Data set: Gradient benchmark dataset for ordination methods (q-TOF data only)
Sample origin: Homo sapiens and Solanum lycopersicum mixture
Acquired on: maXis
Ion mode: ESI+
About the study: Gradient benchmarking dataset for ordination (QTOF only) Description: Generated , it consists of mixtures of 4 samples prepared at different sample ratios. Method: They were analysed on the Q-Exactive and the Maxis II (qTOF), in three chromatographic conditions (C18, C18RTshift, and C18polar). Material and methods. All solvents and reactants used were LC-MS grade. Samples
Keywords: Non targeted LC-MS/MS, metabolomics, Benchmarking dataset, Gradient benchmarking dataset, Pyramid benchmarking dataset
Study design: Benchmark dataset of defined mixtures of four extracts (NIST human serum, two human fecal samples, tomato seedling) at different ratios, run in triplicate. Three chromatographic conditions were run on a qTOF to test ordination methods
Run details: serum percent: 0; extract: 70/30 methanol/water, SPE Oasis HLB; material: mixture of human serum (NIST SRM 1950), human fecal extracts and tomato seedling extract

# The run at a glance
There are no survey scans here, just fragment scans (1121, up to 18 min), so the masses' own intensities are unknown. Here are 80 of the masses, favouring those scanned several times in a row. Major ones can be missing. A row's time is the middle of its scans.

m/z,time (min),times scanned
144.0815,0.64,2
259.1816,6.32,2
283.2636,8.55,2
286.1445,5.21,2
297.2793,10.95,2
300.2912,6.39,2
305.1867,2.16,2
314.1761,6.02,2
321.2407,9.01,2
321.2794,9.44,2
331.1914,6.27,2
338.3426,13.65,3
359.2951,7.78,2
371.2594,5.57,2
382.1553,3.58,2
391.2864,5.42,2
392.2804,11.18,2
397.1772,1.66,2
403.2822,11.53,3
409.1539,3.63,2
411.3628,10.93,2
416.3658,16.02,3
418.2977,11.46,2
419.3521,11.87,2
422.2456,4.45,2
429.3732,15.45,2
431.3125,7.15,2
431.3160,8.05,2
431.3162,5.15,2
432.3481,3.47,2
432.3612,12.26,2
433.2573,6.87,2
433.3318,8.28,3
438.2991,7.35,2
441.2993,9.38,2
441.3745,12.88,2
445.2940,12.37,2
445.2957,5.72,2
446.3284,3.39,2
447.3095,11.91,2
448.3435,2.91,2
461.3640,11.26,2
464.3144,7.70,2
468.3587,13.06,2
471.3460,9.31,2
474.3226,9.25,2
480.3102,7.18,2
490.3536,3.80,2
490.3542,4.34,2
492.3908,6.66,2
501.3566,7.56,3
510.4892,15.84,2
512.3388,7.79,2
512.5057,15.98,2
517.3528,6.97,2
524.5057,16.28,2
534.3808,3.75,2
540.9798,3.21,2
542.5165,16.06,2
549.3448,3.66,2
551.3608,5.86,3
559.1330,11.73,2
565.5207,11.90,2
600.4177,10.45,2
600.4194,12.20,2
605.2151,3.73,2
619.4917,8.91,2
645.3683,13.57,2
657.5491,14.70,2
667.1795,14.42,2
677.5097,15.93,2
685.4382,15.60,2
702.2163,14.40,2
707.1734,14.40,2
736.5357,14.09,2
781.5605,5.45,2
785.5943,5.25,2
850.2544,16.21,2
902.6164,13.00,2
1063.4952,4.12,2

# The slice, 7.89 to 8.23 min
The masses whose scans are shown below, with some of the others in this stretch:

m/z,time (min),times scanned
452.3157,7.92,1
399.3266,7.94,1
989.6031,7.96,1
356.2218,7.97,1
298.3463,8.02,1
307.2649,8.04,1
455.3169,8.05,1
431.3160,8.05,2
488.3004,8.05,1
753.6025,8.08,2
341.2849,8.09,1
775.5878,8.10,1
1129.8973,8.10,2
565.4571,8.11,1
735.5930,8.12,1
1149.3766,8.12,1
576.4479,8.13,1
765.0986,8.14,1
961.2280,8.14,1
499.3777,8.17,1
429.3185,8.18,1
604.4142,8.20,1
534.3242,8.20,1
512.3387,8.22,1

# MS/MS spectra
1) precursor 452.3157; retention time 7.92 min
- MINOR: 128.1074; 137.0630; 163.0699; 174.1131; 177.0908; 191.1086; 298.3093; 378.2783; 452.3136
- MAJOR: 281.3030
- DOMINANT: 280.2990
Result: Best ion formula, uncertain: C22H47NO6P+. (p = 0.54).
Annotated peaks:
- 128.1074 = C7H14NO+
- 174.1131 = C8H16NO3+
- 177.0908 = C11H13O2+
- 280.2990 = C19H38N+
- 298.3093 = C19H40NO+
- 378.2783 = C19H41NO4P+ loss of C3H6O2
- 452.3136 = C22H47NO6P+ (precursor)

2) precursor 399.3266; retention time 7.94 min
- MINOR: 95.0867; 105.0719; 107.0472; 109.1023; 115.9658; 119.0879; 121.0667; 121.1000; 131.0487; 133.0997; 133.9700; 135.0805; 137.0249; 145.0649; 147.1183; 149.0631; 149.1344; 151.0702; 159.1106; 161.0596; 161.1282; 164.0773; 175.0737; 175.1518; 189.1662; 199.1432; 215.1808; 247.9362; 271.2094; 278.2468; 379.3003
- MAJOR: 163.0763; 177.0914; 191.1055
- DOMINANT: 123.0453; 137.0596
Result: Best ion formula, uncertain: C27H43O2+. (p = 0.80).
Chance of each structure for C27H42O2 [M+H]+:
- CC(=CCCC1(C)CCc2cc(O)cc(C)c2O1)CCC=C(C)CCCC(C)C (0.08)
- CC(C)=CCCC(C)CCCC(C)=CCCC1(C)CCc2cc(O)cc(C)c2O1 (in silico) (0.04)
- CC(C)CCCC(C)C1CCC2C3CCC45OC4C(=O)C=CC5(C)C3CCC12C (0.04)
- CC(C)CCCC(C)C1CCC2C3CC=C4CC(=O)C(=O)CC4(C)C3CCC12C (0.04)
- other (0.80)
Annotated peaks:
- 131.0487 = C9H7O+
- 135.0805 = C9H11O+
- 137.0596 = C8H9O2+
- 145.0649 = C10H9O+
- 161.0596 = C10H9O2+
- 163.0763 = C10H11O2+
- 177.0914 = C11H13O2+
- 215.1808 = C16H23+

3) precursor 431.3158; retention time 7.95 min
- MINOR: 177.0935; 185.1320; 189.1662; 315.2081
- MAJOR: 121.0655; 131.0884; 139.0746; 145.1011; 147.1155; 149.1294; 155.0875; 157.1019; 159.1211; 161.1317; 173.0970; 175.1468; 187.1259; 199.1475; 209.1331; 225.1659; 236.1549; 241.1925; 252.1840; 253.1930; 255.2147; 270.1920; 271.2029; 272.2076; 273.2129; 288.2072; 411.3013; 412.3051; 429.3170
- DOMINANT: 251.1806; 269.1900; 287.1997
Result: Ion formula C27H43O4+; adduct and structure open. A better scan would help confirm this.

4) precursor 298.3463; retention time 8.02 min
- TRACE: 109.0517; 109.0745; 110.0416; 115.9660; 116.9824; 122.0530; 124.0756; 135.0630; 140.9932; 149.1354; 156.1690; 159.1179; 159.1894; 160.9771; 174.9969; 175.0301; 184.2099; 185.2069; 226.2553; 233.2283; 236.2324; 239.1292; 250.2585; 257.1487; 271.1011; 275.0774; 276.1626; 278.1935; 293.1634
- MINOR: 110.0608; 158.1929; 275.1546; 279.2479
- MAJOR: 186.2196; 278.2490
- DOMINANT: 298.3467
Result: Best ion formula, uncertain: C20H44N+. A better scan would help confirm this.

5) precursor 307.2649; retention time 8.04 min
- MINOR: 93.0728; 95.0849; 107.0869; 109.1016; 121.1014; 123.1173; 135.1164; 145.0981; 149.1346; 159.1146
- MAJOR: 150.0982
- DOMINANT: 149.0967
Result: A weak lead: FA 20:3, C20H34O2, [M+H]+. (p = 0.63).
Annotated peaks:
- 95.0849 = C7H11+
- 109.1016 = C8H13+
- 121.1014 = C9H13+
- 123.1173 = C9H15+
- 135.1164 = C10H15+
- 149.0967 = C10H13O+

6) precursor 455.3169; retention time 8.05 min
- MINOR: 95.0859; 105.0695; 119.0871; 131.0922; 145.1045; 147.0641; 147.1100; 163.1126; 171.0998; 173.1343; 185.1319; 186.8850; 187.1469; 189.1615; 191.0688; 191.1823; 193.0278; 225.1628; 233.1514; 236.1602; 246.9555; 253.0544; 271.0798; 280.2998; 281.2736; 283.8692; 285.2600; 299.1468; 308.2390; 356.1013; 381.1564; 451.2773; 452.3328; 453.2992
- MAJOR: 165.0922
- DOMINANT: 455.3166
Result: Best ion formula, uncertain: C29H43O4+.

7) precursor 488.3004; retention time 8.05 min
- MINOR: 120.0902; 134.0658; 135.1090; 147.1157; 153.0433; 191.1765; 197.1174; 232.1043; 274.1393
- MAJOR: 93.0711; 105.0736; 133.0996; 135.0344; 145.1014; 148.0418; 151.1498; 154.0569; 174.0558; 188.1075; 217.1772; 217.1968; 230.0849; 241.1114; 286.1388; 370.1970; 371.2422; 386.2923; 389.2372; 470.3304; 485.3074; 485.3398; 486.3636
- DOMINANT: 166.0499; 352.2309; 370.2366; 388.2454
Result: Best ion formula, uncertain: C26H43NNaO6+.

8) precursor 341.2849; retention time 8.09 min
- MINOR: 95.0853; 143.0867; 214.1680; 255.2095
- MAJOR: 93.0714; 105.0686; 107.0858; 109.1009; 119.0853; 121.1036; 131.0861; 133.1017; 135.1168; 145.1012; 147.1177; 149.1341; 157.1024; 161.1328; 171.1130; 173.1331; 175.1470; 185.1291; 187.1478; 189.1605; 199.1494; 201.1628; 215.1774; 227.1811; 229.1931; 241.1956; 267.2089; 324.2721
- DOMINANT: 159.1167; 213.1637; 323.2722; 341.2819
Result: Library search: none. Tentative formulas, best first: C24H37O+, score 0.96. Assuming C24H37O+: peaks explained: 323.2722 C24H35+, 241.1956 C18H25+, 213.1637 C16H21+, 199.1494 C15H19+, 187.1478 C14H19+, 173.1331 C13H17+, 161.1328 C12H17+, 159.1167 C12H15+, 147.1177 C11H15+, 145.1012 C11H13+, 135.1168 C10H15+, 133.1017 C10H13+, 131.0861 C10H11+, 119.0853 C9H11+, 109.1009 C8H13+, 107.0858 C8H11+, 95.0853 C7H11+.

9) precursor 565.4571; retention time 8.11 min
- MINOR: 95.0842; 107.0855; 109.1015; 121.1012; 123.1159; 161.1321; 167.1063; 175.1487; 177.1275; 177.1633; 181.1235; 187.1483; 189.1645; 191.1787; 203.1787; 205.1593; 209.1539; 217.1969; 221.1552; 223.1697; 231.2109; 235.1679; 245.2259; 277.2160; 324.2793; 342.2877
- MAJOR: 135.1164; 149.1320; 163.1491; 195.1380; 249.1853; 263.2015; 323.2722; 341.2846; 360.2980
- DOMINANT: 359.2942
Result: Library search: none. No formula scored well. Small ions: 163.1491 C12H19+, 161.1321 C12H17+, 149.1320 C11H17+, 135.1164 C10H15+, 121.1012 C9H13+, 109.1015 C8H13+, 107.0855 C8H11+.

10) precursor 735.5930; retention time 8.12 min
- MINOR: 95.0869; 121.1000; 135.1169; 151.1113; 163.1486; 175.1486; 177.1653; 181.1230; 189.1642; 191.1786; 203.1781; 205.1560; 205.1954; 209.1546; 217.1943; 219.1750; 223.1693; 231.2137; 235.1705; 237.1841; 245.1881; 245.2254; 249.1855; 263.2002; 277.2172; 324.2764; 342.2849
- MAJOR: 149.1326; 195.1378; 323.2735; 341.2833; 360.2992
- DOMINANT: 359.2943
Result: [M+H]+ of C48H78O5; a weak lead is CC(CCC(=O)OC1CCC2(C)C(CCC3C2CCC2(C)C(C(C)CCC(=O)O)CCC32)C1)C1CCC2C3CCC4CC(O)CCC4(C)C3CCC12C or something close to it. (p = 0.51).
Chance of each structure for C48H78O5 [M+H]+:
- CC(CCC(=O)OC1CCC2(C)C(CCC3C2CCC2(C)C(C(C)CCC(=O)O)CCC32)C1)C1CCC2C3CCC4CC(O)CCC4(C)C3CCC12C (0.25)
- CC(CCC(=O)OC(=O)CCC(C)C1CCC2C3CCC4CC(O)CCC4(C)C3CCC12C)C1CCC2C3CCC4CC(O)CCC4(C)C3CCC12C (0.04)
- other (0.71)
Annotated peaks:
- 135.1169 = C10H15+
- 149.1326 = C11H17+
- 151.1113 = C10H15O+
- 163.1486 = C12H19+
- 175.1486 = C13H19+
- 181.1230 = C11H17O2+
- 189.1642 = C14H21+
- 191.1786 = C14H23+
- 195.1378 = C12H19O2+
- 205.1954 = C15H25+
- 209.1546 = C13H21O2+
- 217.1943 = C16H25+
- 219.1750 = C15H23O+
- 223.1693 = C14H23O2+
- 235.1705 = C15H23O2+
- 237.1841 = C15H25O2+
- 245.2254 = C18H29+
- 249.1855 = C16H25O2+
- 263.2002 = C17H27O2+
- 277.2172 = C18H29O2+
- 323.2735 = C24H35+
- 341.2833 = C24H37O+
- 359.2943 = C24H39O2+

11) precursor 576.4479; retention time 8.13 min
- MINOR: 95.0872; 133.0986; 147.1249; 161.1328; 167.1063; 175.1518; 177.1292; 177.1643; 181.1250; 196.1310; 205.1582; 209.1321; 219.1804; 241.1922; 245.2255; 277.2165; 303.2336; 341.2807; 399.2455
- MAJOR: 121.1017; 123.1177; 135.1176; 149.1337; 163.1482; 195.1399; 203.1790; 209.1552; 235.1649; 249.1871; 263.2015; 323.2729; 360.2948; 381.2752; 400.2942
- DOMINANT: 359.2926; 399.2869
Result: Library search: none. No formula scored well. Small ions: 163.1482 C12H19+, 161.1328 C12H17+, 147.1249 C5H15N4O+, 135.1176 C10H15+, 123.1177 C9H15+, 121.1017 C9H13+.

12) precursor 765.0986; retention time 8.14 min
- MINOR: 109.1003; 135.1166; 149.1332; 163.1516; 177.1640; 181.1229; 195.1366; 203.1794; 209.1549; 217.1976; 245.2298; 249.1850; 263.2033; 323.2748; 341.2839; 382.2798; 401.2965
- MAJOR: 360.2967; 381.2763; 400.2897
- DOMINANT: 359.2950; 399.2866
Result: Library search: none. No formula scored well. Small ions: 149.1332 C11H17+, 135.1166 C10H15+.

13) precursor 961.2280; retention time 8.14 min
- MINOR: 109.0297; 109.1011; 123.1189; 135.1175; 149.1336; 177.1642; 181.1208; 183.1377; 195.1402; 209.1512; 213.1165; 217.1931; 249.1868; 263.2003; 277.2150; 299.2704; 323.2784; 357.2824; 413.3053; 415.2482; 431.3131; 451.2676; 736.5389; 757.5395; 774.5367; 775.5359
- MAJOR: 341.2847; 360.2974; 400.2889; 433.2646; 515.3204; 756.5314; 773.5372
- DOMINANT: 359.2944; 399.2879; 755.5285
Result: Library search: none. No formula scored well. Small ions: 135.1175 C10H15+, 109.1011 C8H13+.

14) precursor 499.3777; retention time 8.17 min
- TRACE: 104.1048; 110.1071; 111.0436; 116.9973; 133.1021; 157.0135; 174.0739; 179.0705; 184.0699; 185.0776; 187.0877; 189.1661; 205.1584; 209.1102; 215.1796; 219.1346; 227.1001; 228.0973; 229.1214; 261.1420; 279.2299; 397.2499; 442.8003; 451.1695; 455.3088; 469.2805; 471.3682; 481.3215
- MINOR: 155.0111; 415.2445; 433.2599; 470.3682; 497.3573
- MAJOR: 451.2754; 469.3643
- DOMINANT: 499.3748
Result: Best ion formula, uncertain: C30H52NaO4+.

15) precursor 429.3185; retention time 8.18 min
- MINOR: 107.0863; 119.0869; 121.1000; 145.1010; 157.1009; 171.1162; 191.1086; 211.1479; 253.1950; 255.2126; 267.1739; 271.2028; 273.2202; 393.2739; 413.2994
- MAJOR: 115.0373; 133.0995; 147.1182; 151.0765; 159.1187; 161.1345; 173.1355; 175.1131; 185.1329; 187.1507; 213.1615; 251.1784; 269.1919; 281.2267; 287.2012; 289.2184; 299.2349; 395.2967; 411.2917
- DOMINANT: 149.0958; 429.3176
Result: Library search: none. No formula scored well. Small ions: 171.1162 C13H15+, 157.1009 C12H13+, 145.1010 C11H13+, 107.0863 C8H11+.

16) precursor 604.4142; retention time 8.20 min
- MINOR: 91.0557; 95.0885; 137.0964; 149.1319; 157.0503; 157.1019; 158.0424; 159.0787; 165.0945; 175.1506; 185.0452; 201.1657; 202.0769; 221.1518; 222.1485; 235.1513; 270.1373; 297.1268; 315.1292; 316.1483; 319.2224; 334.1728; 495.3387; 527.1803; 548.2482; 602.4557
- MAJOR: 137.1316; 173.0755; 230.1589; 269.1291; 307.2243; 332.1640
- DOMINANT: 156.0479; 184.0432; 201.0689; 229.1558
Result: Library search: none. No formula scored well. Small ions: 157.1019 C12H13+, 149.1319 C11H17+, 137.0964 C9H13O+.

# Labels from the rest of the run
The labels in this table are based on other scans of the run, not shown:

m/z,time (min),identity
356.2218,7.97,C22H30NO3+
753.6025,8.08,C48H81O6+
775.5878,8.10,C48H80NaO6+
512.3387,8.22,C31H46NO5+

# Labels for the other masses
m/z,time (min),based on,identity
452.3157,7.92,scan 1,tentatively C22H47NO6P+
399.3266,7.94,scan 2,tentatively C27H43O2+
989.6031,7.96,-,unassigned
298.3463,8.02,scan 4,tentatively C20H44N+
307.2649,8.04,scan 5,"tentatively FA 20:3, C20H34O2 [M+H]+"
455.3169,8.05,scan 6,tentatively C29H43O4+
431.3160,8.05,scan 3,probably C27H43O4+
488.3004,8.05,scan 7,tentatively C26H43NNaO6+
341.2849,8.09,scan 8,unassigned
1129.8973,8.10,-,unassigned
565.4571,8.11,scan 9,unassigned
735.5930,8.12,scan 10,"tentatively CC(CCC(=O)OC1CCC2(C)C(CCC3C2CCC2(C)C(C(C)CCC(=O)O)CCC32)C1)C1CCC2C3CCC4CC(O)CCC4(C)C3CCC12C or an isomer, C48H78O5 [M+H]+"
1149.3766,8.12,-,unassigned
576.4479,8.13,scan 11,unassigned
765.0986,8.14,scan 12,unassigned
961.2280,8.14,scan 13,unassigned
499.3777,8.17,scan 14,tentatively C30H52NaO4+
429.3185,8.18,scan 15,unassigned
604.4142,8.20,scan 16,unassigned
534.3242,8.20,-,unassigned